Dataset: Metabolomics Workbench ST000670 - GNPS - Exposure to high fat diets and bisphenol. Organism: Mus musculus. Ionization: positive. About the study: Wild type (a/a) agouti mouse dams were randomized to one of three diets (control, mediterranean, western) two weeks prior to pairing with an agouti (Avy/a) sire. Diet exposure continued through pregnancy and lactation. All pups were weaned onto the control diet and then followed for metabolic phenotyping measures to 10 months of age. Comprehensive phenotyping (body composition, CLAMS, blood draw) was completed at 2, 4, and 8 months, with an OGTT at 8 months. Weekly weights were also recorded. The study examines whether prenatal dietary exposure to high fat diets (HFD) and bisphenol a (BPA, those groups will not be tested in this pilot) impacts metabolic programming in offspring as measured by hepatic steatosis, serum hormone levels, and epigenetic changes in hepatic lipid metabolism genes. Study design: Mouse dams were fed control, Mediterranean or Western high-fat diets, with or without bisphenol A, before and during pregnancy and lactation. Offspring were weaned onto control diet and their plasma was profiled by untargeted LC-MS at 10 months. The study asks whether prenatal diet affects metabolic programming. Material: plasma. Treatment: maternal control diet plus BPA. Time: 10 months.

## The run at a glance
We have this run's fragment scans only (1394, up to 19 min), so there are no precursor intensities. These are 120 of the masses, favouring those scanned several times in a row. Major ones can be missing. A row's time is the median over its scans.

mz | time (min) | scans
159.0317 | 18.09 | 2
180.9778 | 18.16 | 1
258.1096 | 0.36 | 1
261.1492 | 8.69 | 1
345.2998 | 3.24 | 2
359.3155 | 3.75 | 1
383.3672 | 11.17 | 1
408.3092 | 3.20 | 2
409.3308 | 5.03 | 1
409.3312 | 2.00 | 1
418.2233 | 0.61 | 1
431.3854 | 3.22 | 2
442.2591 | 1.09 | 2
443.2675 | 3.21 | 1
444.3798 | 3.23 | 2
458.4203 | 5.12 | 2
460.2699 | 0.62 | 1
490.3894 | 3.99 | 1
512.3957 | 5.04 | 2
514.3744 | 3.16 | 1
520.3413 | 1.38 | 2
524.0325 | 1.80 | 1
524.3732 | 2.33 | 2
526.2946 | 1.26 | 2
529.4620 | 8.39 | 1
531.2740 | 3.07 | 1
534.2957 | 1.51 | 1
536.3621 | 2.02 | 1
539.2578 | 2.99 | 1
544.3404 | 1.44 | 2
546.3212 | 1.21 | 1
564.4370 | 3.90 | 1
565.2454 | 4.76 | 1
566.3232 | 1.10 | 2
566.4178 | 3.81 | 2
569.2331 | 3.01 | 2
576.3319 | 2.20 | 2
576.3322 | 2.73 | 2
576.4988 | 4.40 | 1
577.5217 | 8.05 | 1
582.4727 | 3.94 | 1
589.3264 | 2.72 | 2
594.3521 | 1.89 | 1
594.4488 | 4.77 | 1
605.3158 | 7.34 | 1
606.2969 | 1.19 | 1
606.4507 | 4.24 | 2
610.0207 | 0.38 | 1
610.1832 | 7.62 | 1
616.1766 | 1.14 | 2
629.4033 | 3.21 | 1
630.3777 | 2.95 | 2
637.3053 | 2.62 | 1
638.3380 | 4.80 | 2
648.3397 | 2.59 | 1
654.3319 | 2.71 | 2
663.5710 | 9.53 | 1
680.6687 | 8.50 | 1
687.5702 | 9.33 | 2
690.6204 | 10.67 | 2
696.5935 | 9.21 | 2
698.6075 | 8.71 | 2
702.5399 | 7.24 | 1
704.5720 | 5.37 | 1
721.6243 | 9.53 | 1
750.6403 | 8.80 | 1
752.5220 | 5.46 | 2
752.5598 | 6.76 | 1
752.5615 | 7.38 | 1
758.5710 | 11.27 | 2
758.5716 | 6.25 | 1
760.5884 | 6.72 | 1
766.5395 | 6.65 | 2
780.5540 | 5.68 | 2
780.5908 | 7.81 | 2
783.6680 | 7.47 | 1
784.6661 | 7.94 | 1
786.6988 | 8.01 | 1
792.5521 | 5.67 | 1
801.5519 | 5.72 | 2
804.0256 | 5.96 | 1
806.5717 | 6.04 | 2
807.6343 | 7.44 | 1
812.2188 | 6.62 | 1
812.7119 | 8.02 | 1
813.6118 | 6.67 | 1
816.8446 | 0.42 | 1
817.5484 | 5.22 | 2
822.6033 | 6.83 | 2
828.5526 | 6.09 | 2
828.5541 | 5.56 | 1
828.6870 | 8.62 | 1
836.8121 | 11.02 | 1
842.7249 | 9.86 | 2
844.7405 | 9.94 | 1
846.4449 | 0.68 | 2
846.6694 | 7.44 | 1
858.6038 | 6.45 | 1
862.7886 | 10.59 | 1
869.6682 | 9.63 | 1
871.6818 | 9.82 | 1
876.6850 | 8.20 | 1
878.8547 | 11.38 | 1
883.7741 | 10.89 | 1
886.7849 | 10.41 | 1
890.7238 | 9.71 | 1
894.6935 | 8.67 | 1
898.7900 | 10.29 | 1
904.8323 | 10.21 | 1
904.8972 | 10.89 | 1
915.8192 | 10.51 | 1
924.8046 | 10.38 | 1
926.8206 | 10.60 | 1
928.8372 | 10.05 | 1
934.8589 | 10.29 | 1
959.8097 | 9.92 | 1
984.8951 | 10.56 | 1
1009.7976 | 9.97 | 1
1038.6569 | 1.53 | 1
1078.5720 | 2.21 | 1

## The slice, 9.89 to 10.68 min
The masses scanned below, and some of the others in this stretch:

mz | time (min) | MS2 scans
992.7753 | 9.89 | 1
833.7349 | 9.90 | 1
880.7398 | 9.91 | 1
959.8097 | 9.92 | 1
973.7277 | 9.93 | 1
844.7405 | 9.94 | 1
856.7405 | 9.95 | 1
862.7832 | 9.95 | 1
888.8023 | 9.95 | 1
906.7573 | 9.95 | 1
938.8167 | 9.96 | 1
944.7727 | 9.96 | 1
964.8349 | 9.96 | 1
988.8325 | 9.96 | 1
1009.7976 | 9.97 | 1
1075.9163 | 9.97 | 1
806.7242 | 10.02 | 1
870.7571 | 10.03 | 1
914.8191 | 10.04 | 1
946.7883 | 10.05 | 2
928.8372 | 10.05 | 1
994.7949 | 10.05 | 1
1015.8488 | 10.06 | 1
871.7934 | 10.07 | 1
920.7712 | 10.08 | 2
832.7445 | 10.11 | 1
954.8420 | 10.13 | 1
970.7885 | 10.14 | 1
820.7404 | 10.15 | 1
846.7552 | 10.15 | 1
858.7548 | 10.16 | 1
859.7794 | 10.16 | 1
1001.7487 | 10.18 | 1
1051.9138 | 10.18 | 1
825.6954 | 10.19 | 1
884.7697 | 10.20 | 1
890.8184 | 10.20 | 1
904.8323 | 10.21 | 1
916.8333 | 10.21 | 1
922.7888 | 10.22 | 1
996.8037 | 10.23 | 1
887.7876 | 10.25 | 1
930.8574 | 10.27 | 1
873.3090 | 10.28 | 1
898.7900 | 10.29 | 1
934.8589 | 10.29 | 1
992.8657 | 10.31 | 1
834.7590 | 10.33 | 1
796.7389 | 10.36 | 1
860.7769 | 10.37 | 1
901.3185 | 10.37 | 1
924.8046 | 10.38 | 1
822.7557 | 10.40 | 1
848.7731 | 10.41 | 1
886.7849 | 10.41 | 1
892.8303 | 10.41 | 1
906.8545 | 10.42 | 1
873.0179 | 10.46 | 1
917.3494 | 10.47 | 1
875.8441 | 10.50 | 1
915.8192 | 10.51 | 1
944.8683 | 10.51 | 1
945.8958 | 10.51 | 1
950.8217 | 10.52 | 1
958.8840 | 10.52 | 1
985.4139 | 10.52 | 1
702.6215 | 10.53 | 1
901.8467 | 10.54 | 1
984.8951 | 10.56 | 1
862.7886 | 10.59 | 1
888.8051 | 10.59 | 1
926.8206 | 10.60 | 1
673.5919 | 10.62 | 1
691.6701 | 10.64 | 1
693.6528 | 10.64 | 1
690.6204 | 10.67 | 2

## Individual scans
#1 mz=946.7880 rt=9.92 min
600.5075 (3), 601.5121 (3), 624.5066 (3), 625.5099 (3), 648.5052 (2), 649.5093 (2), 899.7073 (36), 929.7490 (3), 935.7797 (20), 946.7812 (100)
Ion formula C61H104NO6+; adduct and structure open.

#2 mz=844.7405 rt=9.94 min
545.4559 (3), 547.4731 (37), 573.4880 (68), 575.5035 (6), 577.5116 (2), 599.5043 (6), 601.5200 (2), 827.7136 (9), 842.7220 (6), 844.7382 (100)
[M+NH4]+ of TG 50:4, C53H94O6 (rule-based lipid annotation).
Peak formulas, by exact mass:
- 844.7382 = C53H98NO6+ precursor
- 827.7136 = C53H95O6+ (NH3 lost)
- 599.5043 = C39H67O4+
- 575.5035 = C37H67O4+
- 573.4880 = C37H65O4+
- 547.4731 = C35H63O4+
- 545.4559 = C35H61O4+

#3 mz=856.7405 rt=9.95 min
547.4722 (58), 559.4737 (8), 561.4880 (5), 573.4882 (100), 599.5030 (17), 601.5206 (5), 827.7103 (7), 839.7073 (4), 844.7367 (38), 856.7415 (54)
Ion formula C54H98NO6+; adduct and structure open. Likely class: Glycerolipids.
Peak formulas, by exact mass:
- 856.7415 = C54H98NO6+ precursor
- 827.7103 = C53H95O6+ (CH3N lost)
- 601.5206 = C39H69O4+
- 599.5030 = C39H67O4+
- 573.4882 = C37H65O4+
- 561.4880 = C36H65O4+
- 559.4737 = C36H63O4+
- 547.4722 = C35H63O4+

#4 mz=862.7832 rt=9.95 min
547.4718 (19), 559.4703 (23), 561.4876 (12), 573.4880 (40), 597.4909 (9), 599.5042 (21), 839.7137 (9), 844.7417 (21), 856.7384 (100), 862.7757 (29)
Tentative composition C54H104NO6+. This scan alone may not settle the call. Much of the strong signal is not assigned to this ion.

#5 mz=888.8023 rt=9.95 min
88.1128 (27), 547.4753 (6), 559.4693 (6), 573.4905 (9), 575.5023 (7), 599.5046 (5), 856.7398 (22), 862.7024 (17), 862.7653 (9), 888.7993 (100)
Tentative composition C56H106NO6+.
Peak formulas, by exact mass:
- 888.7993 = C56H106NO6+ precursor
- 575.5023 = C37H67O4+
- 573.4905 = C37H65O4+
- 559.4693 = C36H63O4+
- 547.4753 = C35H63O4+

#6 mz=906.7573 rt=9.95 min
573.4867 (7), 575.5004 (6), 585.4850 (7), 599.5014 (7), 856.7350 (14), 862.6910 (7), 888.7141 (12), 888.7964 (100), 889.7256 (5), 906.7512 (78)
Tentative composition C58H100NO6+. This scan alone may not settle the call.

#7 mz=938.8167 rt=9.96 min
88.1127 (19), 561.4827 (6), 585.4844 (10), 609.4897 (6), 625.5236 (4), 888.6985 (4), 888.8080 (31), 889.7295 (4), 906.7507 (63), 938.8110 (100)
Tentative composition C60H108NO6+.

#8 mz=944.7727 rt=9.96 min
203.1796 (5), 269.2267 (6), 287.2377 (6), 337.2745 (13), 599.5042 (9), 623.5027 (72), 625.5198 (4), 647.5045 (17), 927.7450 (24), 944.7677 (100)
Level 3: TG 58:10 | C61H98O6 | [M+NH4]+. Only the total of carbons and double bonds is known.
Peak formulas, by exact mass:
- 944.7677 = C61H102NO6+ precursor
- 927.7450 = C61H99O6+ (NH3 lost)
- 647.5045 = C43H67O4+
- 625.5198 = C41H69O4+
- 623.5027 = C41H67O4+
- 599.5042 = C39H67O4+
- 337.2745 = C21H37O3+
- 287.2377 = C20H31O+
- 269.2267 = C20H29+
- 203.1796 = C15H23+

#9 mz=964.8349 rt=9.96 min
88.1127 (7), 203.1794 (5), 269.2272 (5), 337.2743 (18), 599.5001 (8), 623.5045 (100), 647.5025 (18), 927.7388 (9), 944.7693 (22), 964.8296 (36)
C62H110NO6+; most likely C62H106O6 as [M+NH4]+. No structure assigned. Likely class: Glycerolipids.
Peak formulas, by exact mass:
- 964.8296 = C62H110NO6+ precursor
- 623.5045 = C41H67O4+
- 599.5001 = C39H67O4+
- 337.2743 = C21H37O3+
- 269.2272 = C20H29+
- 203.1794 = C15H23+

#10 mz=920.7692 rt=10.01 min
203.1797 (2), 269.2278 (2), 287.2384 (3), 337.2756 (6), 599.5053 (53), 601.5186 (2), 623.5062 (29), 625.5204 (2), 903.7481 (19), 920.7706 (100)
[M+NH4]+ of TG 56:8, C59H98O6 (rule-based lipid annotation).
Peak formulas, by exact mass:
- 920.7706 = C59H102NO6+ precursor
- 903.7481 = C59H99O6+ (NH3 lost)
- 623.5062 = C41H67O4+
- 599.5053 = C39H67O4+
- 337.2756 = C21H37O3+
- 287.2384 = C20H31O+
- 269.2278 = C20H29+

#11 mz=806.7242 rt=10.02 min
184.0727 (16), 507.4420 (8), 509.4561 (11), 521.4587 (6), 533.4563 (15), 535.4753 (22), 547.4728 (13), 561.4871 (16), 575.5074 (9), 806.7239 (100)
[M+NH4]+ of TG 47:2, C50H92O6 (rule-based lipid annotation).
Peak formulas, by exact mass:
- 806.7239 = C50H96NO6+ precursor
- 575.5074 = C37H67O4+
- 561.4871 = C36H65O4+
- 547.4728 = C35H63O4+
- 535.4753 = C34H63O4+
- 533.4563 = C34H61O4+
- 521.4587 = C33H61O4+
- 509.4561 = C32H61O4+
- 507.4420 = C32H59O4+

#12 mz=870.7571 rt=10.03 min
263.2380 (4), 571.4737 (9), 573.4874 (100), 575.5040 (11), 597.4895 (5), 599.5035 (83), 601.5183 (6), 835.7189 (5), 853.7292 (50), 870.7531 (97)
Lipid: TG 52:5 (C55H96O6, [M+NH4]+). Sum composition; the individual chains are not resolved.
Peak formulas, by exact mass:
- 870.7531 = C55H100NO6+ precursor
- 853.7292 = C55H97O6+ (NH3 lost)
- 835.7189 = C55H95O5+ (H2O + NH3 lost)
- 601.5183 = C39H69O4+
- 599.5035 = C39H67O4+
- 597.4895 = C39H65O4+
- 575.5040 = C37H67O4+
- 573.4874 = C37H65O4+
- 571.4737 = C37H63O4+
- 263.2380 = C18H31O+

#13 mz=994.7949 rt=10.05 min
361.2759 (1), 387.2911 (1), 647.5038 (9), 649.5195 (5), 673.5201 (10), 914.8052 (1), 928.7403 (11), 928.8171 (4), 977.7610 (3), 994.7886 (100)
Ion formula C65H104NO6+; adduct and structure open. Likely class: Glycerolipids.
Peak formulas, by exact mass:
- 994.7886 = C65H104NO6+ precursor
- 977.7610 = C65H101O6+ (NH3 lost)
- 928.7403 = C60H98NO6+ (C5H6 lost)
- 673.5201 = C45H69O4+
- 649.5195 = C43H69O4+
- 647.5038 = C43H67O4+
- 387.2911 = C25H39O3+
- 361.2759 = C23H37O3+

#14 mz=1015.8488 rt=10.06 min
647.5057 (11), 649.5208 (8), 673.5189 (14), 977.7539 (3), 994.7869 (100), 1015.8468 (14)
Tentative composition C66H112NO6+. What was isolated is the M+1 isotope of that ion.

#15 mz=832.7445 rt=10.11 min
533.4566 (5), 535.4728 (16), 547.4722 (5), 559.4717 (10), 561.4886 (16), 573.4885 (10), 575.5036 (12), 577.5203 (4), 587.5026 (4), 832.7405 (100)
triacylglycerol; TG 49:3; C52H94O6; [M+NH4]+.
Peak formulas, by exact mass:
- 832.7405 = C52H98NO6+ precursor
- 587.5026 = C38H67O4+
- 577.5203 = C37H69O4+
- 575.5036 = C37H67O4+
- 573.4885 = C37H65O4+
- 561.4886 = C36H65O4+
- 559.4717 = C36H63O4+
- 547.4722 = C35H63O4+
- 535.4728 = C34H63O4+
- 533.4566 = C34H61O4+

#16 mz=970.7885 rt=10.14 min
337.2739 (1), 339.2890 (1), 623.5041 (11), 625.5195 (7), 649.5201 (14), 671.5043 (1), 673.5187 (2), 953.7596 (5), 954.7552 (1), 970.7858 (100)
Lipid: TG 60:11 (C63H100O6, [M+NH4]+). Sum composition; the individual chains are not resolved.
Peak formulas, by exact mass:
- 970.7858 = C63H104NO6+ precursor
- 954.7552 = C62H100NO6+ (CH4 lost)
- 953.7596 = C63H101O6+ (NH3 lost)
- 673.5187 = C45H69O4+
- 671.5043 = C45H67O4+
- 649.5201 = C43H69O4+
- 625.5195 = C41H69O4+
- 623.5041 = C41H67O4+
- 339.2890 = C21H39O3+
- 337.2739 = C21H37O3+

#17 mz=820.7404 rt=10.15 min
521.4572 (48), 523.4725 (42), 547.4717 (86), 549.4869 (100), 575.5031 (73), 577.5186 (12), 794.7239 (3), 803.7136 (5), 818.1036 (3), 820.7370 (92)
triacylglycerol; TG 48:2; C51H94O6; [M+NH4]+. Sum composition; the individual chains are not resolved.
Peak formulas, by exact mass:
- 820.7370 = C51H98NO6+ precursor
- 803.7136 = C51H95O6+ (NH3 lost)
- 577.5186 = C37H69O4+
- 575.5031 = C37H67O4+
- 549.4869 = C35H65O4+
- 547.4717 = C35H63O4+
- 523.4725 = C33H63O4+
- 521.4572 = C33H61O4+

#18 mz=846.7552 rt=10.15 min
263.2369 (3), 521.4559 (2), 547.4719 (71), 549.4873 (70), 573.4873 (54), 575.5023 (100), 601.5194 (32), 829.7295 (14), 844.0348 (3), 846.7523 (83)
[M+NH4]+ of TG 50:3, C53H96O6 (rule-based lipid annotation). Only the total of carbons and double bonds is known.
Peak formulas, by exact mass:
- 846.7523 = C53H100NO6+ precursor
- 829.7295 = C53H97O6+ (NH3 lost)
- 601.5194 = C39H69O4+
- 575.5023 = C37H67O4+
- 573.4873 = C37H65O4+
- 549.4873 = C35H65O4+
- 547.4719 = C35H63O4+

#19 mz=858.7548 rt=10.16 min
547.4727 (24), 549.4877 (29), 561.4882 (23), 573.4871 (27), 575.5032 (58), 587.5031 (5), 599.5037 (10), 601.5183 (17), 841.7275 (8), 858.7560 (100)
Level 3: TG 51:4 | C54H96O6 | [M+NH4]+. Sum composition; the individual chains are not resolved.
Peak formulas, by exact mass:
- 858.7560 = C54H100NO6+ precursor
- 841.7275 = C54H97O6+ (NH3 lost)
- 601.5183 = C39H69O4+
- 599.5037 = C39H67O4+
- 587.5031 = C38H67O4+
- 575.5032 = C37H67O4+
- 573.4871 = C37H65O4+
- 561.4882 = C36H65O4+
- 549.4877 = C35H65O4+
- 547.4727 = C35H63O4+

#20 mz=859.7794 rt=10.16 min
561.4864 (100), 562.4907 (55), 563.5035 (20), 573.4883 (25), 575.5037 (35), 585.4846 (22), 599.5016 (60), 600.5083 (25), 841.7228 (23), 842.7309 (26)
Tentative composition C55H103O6+.
Peak formulas, by exact mass:
- 600.5083 = C39H68O4+•
- 575.5037 = C37H67O4+
- 573.4883 = C37H65O4+
- 563.5035 = C36H67O4+
- 561.4864 = C36H65O4+

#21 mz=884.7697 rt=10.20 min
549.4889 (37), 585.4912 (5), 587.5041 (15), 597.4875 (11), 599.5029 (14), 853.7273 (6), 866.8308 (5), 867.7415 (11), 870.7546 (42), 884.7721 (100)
Ion formula C56H102NO6+; adduct and structure open. Likely class: Glycerolipids.
Peak formulas, by exact mass:
- 884.7721 = C56H102NO6+ precursor
- 870.7546 = C55H100NO6+ (CH2 lost)
- 867.7415 = C56H99O6+ (NH3 lost)
- 853.7273 = C55H97O6+ (CH5N lost)
- 599.5029 = C39H67O4+
- 597.4875 = C39H65O4+
- 587.5041 = C38H67O4+
- 585.4912 = C38H65O4+
- 549.4889 = C35H65O4+

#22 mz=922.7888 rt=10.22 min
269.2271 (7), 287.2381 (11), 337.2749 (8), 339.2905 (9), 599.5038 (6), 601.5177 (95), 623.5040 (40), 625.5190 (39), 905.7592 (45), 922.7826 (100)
Lipid: TG 56:7 (C59H100O6, [M+NH4]+).
Peak formulas, by exact mass:
- 922.7826 = C59H104NO6+ precursor
- 905.7592 = C59H101O6+ (NH3 lost)
- 625.5190 = C41H69O4+
- 623.5040 = C41H67O4+
- 601.5177 = C39H69O4+
- 599.5038 = C39H67O4+
- 339.2905 = C21H39O3+
- 337.2749 = C21H37O3+
- 287.2381 = C20H31O+
- 269.2271 = C20H29+

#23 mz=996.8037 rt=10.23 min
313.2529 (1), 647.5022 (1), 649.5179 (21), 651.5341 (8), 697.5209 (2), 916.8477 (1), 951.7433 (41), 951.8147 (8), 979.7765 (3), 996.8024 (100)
Level 3: TG 62:12 | C65H102O6 | [M+NH4]+.
Peak formulas, by exact mass:
- 996.8024 = C65H106NO6+ precursor
- 979.7765 = C65H103O6+ (NH3 lost)
- 951.7433 = C63H99O6+ (C2H7N lost)
- 651.5341 = C43H71O4+
- 649.5179 = C43H69O4+

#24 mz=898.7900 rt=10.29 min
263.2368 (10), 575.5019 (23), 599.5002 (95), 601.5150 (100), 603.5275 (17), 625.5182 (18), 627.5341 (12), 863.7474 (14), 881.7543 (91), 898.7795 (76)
triacylglycerol; TG 54:5; C57H100O6; [M+NH4]+.
Peak formulas, by exact mass:
- 898.7795 = C57H104NO6+ precursor
- 881.7543 = C57H101O6+ (NH3 lost)
- 863.7474 = C57H99O5+ (H2O + NH3 lost)
- 627.5341 = C41H71O4+
- 625.5182 = C41H69O4+
- 601.5150 = C39H69O4+
- 599.5002 = C39H67O4+
- 575.5019 = C37H67O4+
- 263.2368 = C18H31O+

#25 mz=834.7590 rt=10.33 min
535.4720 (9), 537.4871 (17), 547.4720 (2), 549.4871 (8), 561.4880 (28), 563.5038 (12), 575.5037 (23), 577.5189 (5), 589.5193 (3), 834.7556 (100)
[M+NH4]+ of TG 49:2, C52H96O6 (rule-based lipid annotation).
Peak formulas, by exact mass:
- 834.7556 = C52H100NO6+ precursor
- 589.5193 = C38H69O4+
- 577.5189 = C37H69O4+
- 575.5037 = C37H67O4+
- 563.5038 = C36H67O4+
- 561.4880 = C36H65O4+
- 549.4871 = C35H65O4+
- 547.4720 = C35H63O4+
- 537.4871 = C34H65O4+
- 535.4720 = C34H63O4+

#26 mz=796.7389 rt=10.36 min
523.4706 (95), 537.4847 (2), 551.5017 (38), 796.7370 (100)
Lipid: TG 46:0 (C49H94O6, [M+NH4]+). Only the total of carbons and double bonds is known.
Peak formulas, by exact mass:
- 796.7370 = C49H98NO6+ precursor
- 551.5017 = C35H67O4+
- 523.4706 = C33H63O4+

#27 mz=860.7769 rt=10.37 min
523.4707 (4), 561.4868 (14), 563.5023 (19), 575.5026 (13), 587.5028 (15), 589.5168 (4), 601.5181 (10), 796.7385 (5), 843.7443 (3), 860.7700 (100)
Ion formula C54H102NO6+; adduct and structure open. Likely class: Glycerolipids.
Peak formulas, by exact mass:
- 860.7700 = C54H102NO6+ precursor
- 843.7443 = C54H99O6+ (NH3 lost)
- 796.7385 = C49H98NO6+ (C5H4 lost)
- 601.5181 = C39H69O4+
- 589.5168 = C38H69O4+
- 587.5028 = C38H67O4+
- 575.5026 = C37H67O4+
- 563.5023 = C36H67O4+
- 561.4868 = C36H65O4+
- 523.4707 = C33H63O4+

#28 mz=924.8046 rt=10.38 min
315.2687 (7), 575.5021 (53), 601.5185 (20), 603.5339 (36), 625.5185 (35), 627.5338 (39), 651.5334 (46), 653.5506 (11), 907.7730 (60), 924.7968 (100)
Level 3: TG 56:6 | C59H102O6 | [M+NH4]+.
Peak formulas, by exact mass:
- 924.7968 = C59H106NO6+ precursor
- 907.7730 = C59H103O6+ (NH3 lost)
- 653.5506 = C43H73O4+
- 651.5334 = C43H71O4+
- 627.5338 = C41H71O4+
- 625.5185 = C41H69O4+
- 603.5339 = C39H71O4+
- 601.5185 = C39H69O4+
- 575.5021 = C37H67O4+
- 315.2687 = C22H35O+

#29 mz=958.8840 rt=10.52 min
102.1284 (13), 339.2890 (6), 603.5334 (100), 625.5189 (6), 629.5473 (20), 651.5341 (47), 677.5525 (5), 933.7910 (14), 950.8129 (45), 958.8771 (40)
Tentative composition C61H116NO6+.
Peak formulas, by exact mass:
- 958.8771 = C61H116NO6+ precursor
- 629.5473 = C41H73O4+
- 603.5334 = C39H71O4+
- 339.2890 = C21H39O3+

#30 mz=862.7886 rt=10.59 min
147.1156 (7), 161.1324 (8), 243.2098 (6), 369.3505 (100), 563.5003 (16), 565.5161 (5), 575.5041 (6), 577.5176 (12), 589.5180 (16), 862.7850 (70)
Tentative composition C54H104NO6+.
Peak formulas, by exact mass:
- 862.7850 = C54H104NO6+ precursor
- 589.5180 = C38H69O4+
- 577.5176 = C37H69O4+
- 575.5041 = C37H67O4+
- 565.5161 = C36H69O4+
- 563.5003 = C36H67O4+
- 369.3505 = C27H45+
- 243.2098 = C18H27+
- 161.1324 = C12H17+

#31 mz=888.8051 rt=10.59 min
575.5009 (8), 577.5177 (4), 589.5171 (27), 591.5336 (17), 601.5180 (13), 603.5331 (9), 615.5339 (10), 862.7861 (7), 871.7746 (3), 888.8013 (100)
Ion formula C56H106NO6+; adduct and structure open. Likely class: Glycerolipids.
Peak formulas, by exact mass:
- 888.8013 = C56H106NO6+ precursor
- 871.7746 = C56H103O6+ (NH3 lost)
- 862.7861 = C54H104NO6+ (C2H2 lost)
- 615.5339 = C40H71O4+
- 603.5331 = C39H71O4+
- 601.5180 = C39H69O4+
- 591.5336 = C38H71O4+
- 589.5171 = C38H69O4+
- 577.5177 = C37H69O4+
- 575.5009 = C37H67O4+

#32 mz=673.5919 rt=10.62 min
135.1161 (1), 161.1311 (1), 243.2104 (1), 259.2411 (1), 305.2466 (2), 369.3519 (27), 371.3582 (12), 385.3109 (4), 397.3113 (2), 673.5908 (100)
Lipid CE 20:4 (C47H76O2, [M+H]+); chains and positions are not fixed.
Peak formulas, by exact mass:
- 673.5908 = C47H77O2+ precursor
- 397.3113 = C27H41O2+
- 385.3109 = C26H41O2+
- 369.3519 = C27H45+
- 305.2466 = C20H33O2+
- 259.2411 = C19H31+
- 243.2104 = C18H27+
- 135.1161 = C10H15+

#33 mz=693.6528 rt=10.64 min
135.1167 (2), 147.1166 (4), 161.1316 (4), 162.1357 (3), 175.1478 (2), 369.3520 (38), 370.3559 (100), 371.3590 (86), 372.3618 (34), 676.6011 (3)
Tentative composition C48H85O2+.

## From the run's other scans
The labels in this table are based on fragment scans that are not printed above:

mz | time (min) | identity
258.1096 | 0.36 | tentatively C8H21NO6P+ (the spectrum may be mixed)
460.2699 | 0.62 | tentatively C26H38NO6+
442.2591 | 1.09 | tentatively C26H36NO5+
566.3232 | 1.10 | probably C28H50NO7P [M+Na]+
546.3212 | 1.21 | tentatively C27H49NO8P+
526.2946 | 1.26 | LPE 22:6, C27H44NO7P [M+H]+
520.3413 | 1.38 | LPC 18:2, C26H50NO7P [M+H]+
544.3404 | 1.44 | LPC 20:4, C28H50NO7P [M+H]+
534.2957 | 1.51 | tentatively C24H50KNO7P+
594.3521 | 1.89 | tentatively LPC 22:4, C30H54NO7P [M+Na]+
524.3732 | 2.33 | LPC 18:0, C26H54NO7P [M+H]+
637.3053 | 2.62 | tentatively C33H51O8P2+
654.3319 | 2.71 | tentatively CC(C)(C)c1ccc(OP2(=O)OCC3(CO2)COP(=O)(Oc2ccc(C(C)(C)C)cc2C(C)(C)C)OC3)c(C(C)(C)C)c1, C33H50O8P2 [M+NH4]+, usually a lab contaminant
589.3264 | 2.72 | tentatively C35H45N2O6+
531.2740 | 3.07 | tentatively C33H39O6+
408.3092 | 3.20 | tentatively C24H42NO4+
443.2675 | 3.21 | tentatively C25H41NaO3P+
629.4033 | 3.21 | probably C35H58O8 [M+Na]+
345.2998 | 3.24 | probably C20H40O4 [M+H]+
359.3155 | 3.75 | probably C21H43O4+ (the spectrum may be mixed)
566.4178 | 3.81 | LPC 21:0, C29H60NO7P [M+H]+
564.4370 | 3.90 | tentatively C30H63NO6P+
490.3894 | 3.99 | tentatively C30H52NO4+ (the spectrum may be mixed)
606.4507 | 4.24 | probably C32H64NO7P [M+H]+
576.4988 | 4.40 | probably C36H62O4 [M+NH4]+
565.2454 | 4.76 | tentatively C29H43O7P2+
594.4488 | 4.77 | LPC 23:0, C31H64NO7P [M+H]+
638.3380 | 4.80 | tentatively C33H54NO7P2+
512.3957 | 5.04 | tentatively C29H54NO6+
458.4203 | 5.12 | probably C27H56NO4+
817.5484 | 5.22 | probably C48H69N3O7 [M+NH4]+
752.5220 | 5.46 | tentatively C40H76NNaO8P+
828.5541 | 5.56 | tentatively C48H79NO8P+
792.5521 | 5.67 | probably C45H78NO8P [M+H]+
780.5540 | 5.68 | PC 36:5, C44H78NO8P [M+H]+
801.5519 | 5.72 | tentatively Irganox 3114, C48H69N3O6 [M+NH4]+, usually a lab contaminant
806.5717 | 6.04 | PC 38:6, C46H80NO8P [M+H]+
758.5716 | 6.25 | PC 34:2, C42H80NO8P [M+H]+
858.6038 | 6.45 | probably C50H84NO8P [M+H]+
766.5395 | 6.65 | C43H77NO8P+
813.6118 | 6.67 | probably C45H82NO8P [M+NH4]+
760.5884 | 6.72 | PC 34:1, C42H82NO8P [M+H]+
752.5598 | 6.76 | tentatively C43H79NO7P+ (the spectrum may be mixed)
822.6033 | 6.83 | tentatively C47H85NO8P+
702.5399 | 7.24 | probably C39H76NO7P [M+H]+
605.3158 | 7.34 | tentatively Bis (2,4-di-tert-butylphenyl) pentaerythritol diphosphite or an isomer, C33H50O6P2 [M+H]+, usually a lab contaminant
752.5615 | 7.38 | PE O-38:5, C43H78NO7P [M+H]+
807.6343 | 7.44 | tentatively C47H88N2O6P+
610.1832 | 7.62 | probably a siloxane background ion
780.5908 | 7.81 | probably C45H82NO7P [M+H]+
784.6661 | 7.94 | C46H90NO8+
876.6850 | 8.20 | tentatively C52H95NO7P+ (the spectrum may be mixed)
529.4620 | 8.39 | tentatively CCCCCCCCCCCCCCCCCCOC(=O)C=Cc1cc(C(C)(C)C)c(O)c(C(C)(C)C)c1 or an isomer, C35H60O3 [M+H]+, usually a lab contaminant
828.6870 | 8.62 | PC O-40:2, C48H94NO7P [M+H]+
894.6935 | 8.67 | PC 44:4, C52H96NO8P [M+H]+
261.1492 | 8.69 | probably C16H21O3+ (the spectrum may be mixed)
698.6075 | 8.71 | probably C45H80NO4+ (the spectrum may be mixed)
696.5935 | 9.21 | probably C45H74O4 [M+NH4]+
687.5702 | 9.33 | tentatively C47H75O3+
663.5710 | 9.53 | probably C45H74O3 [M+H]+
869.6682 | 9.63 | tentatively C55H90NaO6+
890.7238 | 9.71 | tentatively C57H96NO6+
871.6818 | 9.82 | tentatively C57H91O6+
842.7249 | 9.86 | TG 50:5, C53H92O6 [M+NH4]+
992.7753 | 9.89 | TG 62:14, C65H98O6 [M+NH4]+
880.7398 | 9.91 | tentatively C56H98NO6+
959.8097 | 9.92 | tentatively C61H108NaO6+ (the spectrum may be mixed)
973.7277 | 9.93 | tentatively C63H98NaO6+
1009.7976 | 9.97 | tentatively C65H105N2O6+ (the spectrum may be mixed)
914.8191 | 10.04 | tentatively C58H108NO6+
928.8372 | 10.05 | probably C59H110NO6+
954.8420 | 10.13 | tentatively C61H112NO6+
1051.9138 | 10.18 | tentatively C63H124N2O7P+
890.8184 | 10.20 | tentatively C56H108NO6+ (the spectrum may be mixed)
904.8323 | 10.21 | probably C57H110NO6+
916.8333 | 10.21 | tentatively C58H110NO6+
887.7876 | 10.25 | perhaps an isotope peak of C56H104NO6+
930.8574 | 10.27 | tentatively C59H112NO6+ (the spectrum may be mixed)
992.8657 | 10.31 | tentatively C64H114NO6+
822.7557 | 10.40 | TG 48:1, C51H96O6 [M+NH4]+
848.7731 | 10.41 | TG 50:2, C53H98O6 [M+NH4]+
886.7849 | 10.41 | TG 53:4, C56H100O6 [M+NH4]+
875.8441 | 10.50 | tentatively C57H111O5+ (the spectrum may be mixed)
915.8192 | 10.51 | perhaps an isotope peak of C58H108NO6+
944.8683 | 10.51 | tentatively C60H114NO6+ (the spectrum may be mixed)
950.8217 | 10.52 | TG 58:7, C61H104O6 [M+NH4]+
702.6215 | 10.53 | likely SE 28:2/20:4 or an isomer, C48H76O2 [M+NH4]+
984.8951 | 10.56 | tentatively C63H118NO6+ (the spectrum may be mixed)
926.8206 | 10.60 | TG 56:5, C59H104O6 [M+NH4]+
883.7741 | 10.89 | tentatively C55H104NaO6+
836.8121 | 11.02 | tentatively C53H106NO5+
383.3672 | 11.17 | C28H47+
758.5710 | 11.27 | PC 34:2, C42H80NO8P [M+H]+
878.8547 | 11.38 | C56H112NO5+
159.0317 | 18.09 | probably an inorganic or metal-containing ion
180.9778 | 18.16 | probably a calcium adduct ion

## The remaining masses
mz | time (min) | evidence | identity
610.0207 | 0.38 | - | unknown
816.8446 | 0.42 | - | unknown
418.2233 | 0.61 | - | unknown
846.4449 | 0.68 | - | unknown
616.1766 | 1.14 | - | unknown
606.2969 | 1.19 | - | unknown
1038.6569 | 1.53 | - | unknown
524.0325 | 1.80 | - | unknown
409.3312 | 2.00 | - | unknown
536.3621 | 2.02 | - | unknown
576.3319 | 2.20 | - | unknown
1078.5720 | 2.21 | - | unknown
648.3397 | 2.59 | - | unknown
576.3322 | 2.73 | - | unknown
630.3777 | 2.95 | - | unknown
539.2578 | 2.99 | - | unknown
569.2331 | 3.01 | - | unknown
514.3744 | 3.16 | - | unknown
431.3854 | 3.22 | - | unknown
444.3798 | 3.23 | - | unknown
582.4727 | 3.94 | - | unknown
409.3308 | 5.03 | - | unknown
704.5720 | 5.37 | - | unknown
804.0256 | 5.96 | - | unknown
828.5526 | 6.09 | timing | probably [M+Na]+ of the molecule that gives 806.5717 (PC 38:6)
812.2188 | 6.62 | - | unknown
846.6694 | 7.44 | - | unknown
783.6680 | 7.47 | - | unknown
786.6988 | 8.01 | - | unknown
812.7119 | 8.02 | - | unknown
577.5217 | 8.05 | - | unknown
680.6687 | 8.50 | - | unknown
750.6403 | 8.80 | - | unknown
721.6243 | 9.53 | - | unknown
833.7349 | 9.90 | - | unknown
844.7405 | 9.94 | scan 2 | TG 50:4, C53H94O6 [M+NH4]+
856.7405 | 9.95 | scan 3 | C54H98NO6+
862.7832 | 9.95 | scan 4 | tentatively C54H104NO6+ (the spectrum may be mixed)
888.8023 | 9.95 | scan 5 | tentatively C56H106NO6+
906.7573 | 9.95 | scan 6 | tentatively C58H100NO6+
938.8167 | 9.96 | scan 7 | tentatively C60H108NO6+
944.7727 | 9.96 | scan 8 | TG 58:10, C61H98O6 [M+NH4]+
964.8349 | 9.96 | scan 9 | probably C62H106O6 [M+NH4]+
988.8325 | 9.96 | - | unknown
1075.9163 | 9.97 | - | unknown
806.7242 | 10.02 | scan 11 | TG 47:2, C50H92O6 [M+NH4]+
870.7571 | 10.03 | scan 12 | TG 52:5, C55H96O6 [M+NH4]+
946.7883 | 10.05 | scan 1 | probably C61H104NO6+
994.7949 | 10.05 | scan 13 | C65H104NO6+
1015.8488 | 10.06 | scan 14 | perhaps an isotope peak of C66H112NO6+
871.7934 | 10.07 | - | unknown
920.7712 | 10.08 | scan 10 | TG 56:8, C59H98O6 [M+NH4]+
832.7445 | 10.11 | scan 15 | TG 49:3, C52H94O6 [M+NH4]+
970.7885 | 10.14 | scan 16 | TG 60:11, C63H100O6 [M+NH4]+
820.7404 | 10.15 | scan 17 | TG 48:2, C51H94O6 [M+NH4]+
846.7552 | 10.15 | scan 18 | TG 50:3, C53H96O6 [M+NH4]+
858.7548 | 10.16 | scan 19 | TG 51:4, C54H96O6 [M+NH4]+
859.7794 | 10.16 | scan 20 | tentatively C55H103O6+
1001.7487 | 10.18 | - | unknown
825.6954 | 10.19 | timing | probably [M+Na]+ of the molecule that gives 820.7404 (TG 48:2)
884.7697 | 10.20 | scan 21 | C56H102NO6+
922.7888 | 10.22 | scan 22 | TG 56:7, C59H100O6 [M+NH4]+
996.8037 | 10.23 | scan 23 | TG 62:12, C65H102O6 [M+NH4]+
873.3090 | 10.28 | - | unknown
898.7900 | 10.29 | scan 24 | TG 54:5, C57H100O6 [M+NH4]+
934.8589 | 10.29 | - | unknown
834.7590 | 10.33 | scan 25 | TG 49:2, C52H96O6 [M+NH4]+
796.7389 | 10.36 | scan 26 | TG 46:0, C49H94O6 [M+NH4]+
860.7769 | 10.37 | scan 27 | C54H102NO6+
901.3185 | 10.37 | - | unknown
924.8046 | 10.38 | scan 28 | TG 56:6, C59H102O6 [M+NH4]+
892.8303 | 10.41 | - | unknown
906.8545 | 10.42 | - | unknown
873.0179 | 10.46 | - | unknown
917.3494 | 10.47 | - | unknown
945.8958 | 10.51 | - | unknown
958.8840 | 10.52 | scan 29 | tentatively C61H116NO6+
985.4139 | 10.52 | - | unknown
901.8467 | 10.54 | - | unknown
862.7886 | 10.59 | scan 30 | tentatively C54H104NO6+
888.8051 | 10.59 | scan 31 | C56H106NO6+
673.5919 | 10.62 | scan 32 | CE 20:4, C47H76O2 [M+H]+
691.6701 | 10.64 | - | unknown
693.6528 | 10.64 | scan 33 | tentatively C48H85O2+
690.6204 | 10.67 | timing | probably [M+NH4]+ of the molecule that gives 673.5919 (CE 20:4)
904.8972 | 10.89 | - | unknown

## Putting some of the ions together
- At 6.04 min, 2 masses probably come from one molecule, PC 38:6 (C46H80NO8P): 806.5717 [M+H]+ and 828.5526 [M+Na]+.
- At 10.15 min, 2 masses probably come from one molecule, TG 48:2 (C51H94O6): 820.7404 [M+NH4]+ and 825.6954 [M+Na]+.
- At 10.62 min, 2 masses probably come from one molecule, CE 20:4 (C47H76O2): 673.5919 [M+H]+ and 690.6204 [M+NH4]+.